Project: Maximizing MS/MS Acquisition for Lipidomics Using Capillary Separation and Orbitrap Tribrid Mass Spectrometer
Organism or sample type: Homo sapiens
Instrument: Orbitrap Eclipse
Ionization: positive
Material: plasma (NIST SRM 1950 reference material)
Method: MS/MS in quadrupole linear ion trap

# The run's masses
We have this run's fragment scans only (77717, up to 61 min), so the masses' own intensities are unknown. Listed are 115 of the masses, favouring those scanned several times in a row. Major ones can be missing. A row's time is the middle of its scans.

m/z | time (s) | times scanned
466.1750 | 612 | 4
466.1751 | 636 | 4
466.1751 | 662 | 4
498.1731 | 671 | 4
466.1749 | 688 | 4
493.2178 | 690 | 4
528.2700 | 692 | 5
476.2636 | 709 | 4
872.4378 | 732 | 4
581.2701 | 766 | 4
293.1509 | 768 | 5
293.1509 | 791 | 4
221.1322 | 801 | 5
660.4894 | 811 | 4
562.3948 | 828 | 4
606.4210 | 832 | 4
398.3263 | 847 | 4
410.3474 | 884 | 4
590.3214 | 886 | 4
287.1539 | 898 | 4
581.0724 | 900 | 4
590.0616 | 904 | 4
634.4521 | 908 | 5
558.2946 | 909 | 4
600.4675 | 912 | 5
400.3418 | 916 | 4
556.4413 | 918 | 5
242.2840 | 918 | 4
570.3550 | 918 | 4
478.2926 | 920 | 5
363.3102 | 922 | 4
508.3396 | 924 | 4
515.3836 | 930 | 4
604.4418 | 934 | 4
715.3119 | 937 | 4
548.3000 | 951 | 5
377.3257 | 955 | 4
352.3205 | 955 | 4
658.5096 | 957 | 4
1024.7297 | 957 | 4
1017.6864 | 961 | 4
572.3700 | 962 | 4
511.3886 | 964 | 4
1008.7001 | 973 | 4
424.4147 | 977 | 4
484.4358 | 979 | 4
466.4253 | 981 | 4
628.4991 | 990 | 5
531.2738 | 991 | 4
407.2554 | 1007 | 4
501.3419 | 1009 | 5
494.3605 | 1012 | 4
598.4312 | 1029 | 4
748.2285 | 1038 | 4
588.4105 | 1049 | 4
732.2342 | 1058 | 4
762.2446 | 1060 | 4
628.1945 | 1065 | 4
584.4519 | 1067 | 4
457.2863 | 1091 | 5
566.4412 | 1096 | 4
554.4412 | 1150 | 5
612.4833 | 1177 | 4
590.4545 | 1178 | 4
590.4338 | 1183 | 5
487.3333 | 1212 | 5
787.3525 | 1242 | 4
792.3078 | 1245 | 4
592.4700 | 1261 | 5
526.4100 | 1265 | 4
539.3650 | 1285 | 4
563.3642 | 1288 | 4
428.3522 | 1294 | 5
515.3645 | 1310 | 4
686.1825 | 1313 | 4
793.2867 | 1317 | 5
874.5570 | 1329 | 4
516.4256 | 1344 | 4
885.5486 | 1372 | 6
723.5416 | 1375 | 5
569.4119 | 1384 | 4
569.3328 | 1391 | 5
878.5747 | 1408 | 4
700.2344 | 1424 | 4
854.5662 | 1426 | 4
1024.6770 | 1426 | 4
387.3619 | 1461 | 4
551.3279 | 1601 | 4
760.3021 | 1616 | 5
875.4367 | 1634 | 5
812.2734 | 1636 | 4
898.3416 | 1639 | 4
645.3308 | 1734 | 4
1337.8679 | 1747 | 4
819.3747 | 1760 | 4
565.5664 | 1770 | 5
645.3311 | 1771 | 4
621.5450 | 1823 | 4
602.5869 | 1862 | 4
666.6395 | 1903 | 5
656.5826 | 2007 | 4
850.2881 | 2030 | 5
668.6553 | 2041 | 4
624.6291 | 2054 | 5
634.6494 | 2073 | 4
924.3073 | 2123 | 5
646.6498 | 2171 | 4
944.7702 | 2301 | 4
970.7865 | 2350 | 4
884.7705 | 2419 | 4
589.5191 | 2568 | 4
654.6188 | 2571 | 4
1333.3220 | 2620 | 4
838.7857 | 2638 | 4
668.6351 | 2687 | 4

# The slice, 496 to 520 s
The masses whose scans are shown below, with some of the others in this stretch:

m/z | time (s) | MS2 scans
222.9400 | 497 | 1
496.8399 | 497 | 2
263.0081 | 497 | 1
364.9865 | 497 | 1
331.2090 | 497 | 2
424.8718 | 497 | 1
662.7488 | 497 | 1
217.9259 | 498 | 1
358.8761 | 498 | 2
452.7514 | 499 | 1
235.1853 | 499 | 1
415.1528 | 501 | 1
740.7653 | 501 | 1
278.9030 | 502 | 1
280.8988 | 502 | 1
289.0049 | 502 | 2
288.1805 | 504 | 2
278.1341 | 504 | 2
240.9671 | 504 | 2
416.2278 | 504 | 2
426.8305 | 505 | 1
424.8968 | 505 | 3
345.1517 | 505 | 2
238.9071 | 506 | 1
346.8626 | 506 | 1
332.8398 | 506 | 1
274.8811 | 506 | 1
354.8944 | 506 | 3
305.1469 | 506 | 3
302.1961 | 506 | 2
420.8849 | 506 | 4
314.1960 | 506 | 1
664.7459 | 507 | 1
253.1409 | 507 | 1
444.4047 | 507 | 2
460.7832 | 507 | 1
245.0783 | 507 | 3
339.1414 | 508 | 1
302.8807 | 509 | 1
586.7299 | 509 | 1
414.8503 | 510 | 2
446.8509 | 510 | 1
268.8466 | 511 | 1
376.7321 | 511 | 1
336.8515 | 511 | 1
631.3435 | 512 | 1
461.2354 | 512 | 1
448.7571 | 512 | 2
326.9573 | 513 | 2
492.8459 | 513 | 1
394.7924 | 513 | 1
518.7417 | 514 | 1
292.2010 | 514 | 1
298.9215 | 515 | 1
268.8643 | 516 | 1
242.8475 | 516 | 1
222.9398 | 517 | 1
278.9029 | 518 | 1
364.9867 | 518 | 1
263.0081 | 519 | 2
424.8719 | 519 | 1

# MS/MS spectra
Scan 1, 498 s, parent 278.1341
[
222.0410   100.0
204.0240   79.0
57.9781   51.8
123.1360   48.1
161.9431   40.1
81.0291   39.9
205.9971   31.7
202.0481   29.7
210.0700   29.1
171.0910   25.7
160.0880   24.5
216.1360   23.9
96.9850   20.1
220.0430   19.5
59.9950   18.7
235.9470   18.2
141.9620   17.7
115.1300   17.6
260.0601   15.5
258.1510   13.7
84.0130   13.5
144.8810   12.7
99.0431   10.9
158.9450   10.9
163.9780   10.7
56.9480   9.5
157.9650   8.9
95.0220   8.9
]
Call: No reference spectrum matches. No confident formula. Precursor loses C5H8 to 210.0700.

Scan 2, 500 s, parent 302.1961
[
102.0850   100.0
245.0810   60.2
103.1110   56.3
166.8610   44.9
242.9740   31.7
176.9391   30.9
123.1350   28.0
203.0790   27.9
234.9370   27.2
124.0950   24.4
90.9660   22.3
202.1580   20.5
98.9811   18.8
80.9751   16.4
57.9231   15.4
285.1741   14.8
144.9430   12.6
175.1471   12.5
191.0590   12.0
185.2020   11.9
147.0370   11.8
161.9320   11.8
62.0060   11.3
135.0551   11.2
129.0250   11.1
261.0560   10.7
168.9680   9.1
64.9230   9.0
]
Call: Tentative composition C15H28NO5+. Some main peaks are unassigned, so the spectrum may be mixed.

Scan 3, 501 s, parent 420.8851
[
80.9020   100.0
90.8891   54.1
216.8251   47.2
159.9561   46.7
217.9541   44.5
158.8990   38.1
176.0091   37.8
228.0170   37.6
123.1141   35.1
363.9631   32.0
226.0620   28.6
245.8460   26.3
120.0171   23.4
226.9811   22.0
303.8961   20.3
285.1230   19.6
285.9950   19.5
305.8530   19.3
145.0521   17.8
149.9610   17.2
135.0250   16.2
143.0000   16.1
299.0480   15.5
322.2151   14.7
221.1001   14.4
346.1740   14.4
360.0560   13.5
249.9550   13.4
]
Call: Reads as inorganic or metal-containing ion. A better scan would help confirm this. Confidence 0.78.

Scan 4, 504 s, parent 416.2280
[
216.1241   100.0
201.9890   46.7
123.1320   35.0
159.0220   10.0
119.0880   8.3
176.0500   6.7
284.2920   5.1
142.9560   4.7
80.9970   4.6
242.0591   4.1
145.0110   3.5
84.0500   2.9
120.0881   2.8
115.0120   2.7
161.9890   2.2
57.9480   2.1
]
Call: Composition C20H34NO8+; not identified further. A better scan would help confirm this.

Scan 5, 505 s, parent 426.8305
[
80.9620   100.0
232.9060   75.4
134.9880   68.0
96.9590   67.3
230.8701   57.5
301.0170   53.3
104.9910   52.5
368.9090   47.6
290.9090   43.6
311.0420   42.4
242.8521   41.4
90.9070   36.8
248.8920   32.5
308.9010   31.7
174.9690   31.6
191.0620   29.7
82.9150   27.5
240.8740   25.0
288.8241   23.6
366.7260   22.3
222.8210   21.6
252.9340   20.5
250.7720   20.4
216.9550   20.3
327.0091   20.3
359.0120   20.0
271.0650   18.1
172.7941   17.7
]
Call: Reads as inorganic or metal-containing ion. Confidence 0.65.

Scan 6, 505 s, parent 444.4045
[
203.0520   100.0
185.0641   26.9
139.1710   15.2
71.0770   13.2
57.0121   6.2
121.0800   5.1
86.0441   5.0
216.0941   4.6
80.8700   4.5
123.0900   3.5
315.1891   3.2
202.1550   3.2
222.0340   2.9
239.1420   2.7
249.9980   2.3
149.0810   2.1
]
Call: Tentative composition C26H54NO4+. A better scan would help confirm this. Some main peaks are unassigned, so the spectrum may be mixed.

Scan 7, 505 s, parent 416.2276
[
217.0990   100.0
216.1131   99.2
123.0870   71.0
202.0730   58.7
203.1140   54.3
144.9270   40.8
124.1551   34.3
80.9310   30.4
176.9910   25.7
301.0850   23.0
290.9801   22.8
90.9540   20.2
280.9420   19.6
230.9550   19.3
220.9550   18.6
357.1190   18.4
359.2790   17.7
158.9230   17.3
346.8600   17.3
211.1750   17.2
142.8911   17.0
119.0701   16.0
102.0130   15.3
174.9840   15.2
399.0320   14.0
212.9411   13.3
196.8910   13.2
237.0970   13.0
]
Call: Composition C20H34NO8+; not identified further. A better scan would help confirm this. Some main peaks are unassigned, so the spectrum may be mixed.

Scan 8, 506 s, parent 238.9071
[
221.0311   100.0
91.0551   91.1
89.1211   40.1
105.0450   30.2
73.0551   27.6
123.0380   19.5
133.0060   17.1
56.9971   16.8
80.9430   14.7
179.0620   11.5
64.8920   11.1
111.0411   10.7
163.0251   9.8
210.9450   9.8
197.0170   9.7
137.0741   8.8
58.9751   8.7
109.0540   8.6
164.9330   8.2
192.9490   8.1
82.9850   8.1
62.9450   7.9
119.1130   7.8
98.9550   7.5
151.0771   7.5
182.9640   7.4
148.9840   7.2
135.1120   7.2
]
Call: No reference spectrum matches. No confident formula.

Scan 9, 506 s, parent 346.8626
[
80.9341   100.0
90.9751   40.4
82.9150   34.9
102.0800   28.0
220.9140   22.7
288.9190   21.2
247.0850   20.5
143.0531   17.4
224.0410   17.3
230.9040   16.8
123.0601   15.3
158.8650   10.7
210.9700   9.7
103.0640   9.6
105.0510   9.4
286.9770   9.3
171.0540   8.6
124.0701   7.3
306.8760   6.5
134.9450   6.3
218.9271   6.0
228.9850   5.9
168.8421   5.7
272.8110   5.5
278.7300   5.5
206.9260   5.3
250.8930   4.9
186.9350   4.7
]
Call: Reads as inorganic or metal-containing ion. Confidence 0.65.

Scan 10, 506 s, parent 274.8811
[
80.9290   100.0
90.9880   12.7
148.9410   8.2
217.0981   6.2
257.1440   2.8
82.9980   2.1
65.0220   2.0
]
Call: Reads as inorganic or metal-containing ion. Confidence 0.65.

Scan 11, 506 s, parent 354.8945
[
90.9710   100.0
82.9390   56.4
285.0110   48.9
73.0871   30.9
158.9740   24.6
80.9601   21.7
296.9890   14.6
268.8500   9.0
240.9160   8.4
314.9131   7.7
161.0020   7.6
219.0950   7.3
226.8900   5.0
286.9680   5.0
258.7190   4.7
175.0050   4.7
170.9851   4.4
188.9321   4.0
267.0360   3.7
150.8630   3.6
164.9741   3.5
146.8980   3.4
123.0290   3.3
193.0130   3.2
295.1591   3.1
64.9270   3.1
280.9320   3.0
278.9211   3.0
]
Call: Reads as inorganic or metal-containing ion. Confidence 0.65.

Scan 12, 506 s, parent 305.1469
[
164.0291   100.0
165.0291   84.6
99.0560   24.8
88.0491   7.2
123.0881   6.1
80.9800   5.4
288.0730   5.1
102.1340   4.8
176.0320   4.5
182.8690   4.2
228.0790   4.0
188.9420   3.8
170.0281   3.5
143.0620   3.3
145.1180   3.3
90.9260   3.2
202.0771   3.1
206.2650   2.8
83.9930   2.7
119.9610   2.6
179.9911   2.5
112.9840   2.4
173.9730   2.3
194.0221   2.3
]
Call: Composition C14H22N2NaO4+; not identified further. A better scan would help confirm this. Confidence 0.96.
Peak formulas, by exact mass:
99.0560: C4H7N2O+
123.0881: C5H12N2Na+
165.0291: C7H5N2O3+
176.0320: C7H7NNaO3+

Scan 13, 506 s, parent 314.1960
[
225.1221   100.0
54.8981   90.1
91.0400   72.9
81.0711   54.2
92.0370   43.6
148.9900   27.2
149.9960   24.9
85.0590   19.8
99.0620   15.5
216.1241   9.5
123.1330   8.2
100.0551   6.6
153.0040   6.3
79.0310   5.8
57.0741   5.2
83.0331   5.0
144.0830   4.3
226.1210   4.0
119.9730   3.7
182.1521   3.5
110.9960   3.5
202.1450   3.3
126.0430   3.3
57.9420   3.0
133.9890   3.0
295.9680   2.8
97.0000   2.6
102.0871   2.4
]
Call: Tentative composition C16H28NO5+. A better scan would help confirm this. Some main peaks are unassigned, so the spectrum may be mixed.

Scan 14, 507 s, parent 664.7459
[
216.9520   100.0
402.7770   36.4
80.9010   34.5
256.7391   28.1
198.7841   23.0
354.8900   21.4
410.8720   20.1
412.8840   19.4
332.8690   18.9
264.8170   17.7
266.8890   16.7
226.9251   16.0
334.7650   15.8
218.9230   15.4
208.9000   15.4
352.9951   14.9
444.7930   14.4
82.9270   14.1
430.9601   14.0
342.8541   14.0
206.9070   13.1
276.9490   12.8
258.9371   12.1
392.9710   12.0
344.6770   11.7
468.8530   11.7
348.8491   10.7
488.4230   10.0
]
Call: Reads as inorganic or metal-containing ion. Confidence 0.65.

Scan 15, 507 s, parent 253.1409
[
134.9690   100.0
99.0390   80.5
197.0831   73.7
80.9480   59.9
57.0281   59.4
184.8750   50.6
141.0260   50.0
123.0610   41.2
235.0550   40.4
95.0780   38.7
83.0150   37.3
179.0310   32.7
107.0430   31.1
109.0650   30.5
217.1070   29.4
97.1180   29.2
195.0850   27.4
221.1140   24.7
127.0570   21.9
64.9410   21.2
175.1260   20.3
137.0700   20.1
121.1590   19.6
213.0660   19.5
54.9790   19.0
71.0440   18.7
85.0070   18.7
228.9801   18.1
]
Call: Tentative composition C12H22NaO4+. Some main peaks are unassigned, so the spectrum may be mixed.

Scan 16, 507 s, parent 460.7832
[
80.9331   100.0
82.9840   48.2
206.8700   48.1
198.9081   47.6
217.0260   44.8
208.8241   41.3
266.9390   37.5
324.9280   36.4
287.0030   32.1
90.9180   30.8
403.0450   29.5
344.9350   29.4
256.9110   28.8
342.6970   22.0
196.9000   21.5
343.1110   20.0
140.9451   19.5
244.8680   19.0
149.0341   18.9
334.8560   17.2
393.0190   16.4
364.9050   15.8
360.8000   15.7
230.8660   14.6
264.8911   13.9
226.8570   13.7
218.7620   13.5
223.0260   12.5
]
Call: Reads as inorganic or metal-containing ion. Confidence 0.65.

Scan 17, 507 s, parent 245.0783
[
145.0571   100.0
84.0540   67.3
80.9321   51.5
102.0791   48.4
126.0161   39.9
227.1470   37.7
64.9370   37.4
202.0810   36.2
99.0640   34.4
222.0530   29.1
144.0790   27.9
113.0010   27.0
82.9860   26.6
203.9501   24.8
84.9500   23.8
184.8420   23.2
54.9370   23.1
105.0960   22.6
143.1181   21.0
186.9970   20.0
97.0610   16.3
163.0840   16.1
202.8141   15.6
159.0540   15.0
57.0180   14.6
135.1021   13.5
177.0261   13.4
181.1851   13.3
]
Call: Tentative composition C12H14NaO4+.

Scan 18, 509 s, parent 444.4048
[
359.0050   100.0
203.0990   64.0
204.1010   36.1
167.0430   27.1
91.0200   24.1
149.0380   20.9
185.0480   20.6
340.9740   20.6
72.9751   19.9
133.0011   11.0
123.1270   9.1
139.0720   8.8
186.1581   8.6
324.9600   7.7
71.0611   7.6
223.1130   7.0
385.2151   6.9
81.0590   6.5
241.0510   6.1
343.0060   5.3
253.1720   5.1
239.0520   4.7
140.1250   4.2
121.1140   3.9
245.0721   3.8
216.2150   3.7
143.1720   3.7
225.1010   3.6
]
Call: Tentative composition C26H54NO4+. Some main peaks are unassigned, so the spectrum may be mixed.

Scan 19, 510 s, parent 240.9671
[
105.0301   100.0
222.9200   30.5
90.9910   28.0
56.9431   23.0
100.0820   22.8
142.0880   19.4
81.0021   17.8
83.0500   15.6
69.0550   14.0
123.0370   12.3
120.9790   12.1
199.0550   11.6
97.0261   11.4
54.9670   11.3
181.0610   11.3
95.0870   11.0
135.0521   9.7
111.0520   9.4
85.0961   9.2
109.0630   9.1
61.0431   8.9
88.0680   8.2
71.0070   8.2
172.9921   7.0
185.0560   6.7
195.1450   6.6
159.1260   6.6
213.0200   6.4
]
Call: Reads as salt cluster ion (C4H3O4F3Na3+). A better scan would help confirm this. Confidence 0.95.

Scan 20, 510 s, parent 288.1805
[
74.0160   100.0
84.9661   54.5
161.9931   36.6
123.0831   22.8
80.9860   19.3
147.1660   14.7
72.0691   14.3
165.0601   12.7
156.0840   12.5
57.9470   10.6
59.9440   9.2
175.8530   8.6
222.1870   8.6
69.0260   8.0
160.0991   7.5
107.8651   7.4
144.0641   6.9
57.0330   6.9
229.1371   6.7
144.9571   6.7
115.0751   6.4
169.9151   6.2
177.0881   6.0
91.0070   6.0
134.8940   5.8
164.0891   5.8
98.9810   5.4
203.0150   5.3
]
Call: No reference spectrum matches. No confident formula.

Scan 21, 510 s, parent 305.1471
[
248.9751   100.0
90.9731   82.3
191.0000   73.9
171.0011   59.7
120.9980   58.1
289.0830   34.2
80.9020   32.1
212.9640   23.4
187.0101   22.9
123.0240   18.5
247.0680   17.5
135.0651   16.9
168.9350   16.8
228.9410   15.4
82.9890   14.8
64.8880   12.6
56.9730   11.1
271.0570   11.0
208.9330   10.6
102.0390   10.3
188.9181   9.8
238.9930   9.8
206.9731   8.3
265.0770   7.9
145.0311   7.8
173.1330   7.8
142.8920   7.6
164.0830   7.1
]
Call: Composition C14H22N2NaO4+; not identified further. A better scan would help confirm this. Some main peaks are unassigned, so the spectrum may be mixed.

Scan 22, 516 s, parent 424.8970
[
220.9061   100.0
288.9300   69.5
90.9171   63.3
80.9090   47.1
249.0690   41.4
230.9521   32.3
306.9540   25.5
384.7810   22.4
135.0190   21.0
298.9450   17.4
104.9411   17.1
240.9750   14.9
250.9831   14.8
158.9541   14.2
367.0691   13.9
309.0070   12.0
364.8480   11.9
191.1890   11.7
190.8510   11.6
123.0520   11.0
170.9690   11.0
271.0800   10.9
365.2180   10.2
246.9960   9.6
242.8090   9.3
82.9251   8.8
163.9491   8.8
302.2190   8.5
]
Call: Reads as inorganic or metal-containing ion. Confidence 0.65.

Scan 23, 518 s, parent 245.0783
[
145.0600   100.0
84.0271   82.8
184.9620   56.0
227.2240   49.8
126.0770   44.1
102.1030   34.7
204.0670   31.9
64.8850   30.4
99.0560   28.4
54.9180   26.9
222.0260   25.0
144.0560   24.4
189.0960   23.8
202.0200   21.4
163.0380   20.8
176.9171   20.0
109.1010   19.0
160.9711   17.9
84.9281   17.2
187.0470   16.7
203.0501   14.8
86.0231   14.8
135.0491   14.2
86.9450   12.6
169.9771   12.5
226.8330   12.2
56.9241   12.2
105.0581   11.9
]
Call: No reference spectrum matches. No confident formula.

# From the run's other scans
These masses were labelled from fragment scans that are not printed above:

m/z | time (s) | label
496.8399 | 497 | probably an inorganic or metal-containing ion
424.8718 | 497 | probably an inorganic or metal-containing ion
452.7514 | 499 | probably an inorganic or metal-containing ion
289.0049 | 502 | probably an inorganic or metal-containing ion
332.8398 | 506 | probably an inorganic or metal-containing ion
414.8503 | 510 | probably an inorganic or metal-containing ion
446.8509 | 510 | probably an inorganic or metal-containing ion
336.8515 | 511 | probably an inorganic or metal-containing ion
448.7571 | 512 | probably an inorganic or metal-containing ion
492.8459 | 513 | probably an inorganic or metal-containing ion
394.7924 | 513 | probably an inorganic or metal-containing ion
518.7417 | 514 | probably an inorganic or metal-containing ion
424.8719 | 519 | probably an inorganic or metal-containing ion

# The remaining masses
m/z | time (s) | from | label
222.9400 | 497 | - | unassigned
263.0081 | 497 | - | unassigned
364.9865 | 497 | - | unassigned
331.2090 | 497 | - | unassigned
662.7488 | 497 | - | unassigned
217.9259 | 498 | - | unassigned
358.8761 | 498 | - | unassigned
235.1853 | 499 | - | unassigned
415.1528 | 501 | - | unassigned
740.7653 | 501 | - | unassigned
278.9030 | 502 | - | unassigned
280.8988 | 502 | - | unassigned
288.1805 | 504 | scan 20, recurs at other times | unassigned (perhaps background, or a peak's tail)
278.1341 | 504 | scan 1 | unassigned
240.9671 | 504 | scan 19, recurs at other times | probably a salt cluster ion (perhaps background, or a peak's tail)
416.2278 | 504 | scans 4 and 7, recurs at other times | probably C20H34NO8+ (perhaps background, or a peak's tail)
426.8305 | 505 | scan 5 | probably an inorganic or metal-containing ion
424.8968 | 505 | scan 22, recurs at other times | probably an inorganic or metal-containing ion (perhaps background, or a peak's tail)
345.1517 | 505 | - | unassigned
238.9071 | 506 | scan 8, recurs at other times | unassigned (perhaps background, or a peak's tail)
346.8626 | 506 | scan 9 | probably an inorganic or metal-containing ion
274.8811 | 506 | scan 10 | probably an inorganic or metal-containing ion
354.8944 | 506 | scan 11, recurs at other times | probably an inorganic or metal-containing ion (perhaps background, or a peak's tail)
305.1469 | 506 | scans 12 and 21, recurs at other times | probably C14H22N2NaO4+ (perhaps background, or a peak's tail)
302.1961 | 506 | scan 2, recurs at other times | tentatively C15H28NO5+ (the spectrum may be mixed) (perhaps background, or a peak's tail)
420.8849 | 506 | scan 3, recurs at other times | probably an inorganic or metal-containing ion (perhaps background, or a peak's tail)
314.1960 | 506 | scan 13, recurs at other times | tentatively C16H28NO5+ (the spectrum may be mixed) (perhaps background, or a peak's tail)
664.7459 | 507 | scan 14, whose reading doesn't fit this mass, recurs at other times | unassigned (perhaps background, or a peak's tail)
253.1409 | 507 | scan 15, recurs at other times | tentatively C12H22NaO4+ (the spectrum may be mixed) (perhaps background, or a peak's tail)
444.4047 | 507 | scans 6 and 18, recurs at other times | tentatively C26H54NO4+ (the spectrum may be mixed) (perhaps background, or a peak's tail)
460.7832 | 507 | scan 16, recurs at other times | probably an inorganic or metal-containing ion (perhaps background, or a peak's tail)
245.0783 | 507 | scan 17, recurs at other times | tentatively C12H14NaO4+ (perhaps background, or a peak's tail)
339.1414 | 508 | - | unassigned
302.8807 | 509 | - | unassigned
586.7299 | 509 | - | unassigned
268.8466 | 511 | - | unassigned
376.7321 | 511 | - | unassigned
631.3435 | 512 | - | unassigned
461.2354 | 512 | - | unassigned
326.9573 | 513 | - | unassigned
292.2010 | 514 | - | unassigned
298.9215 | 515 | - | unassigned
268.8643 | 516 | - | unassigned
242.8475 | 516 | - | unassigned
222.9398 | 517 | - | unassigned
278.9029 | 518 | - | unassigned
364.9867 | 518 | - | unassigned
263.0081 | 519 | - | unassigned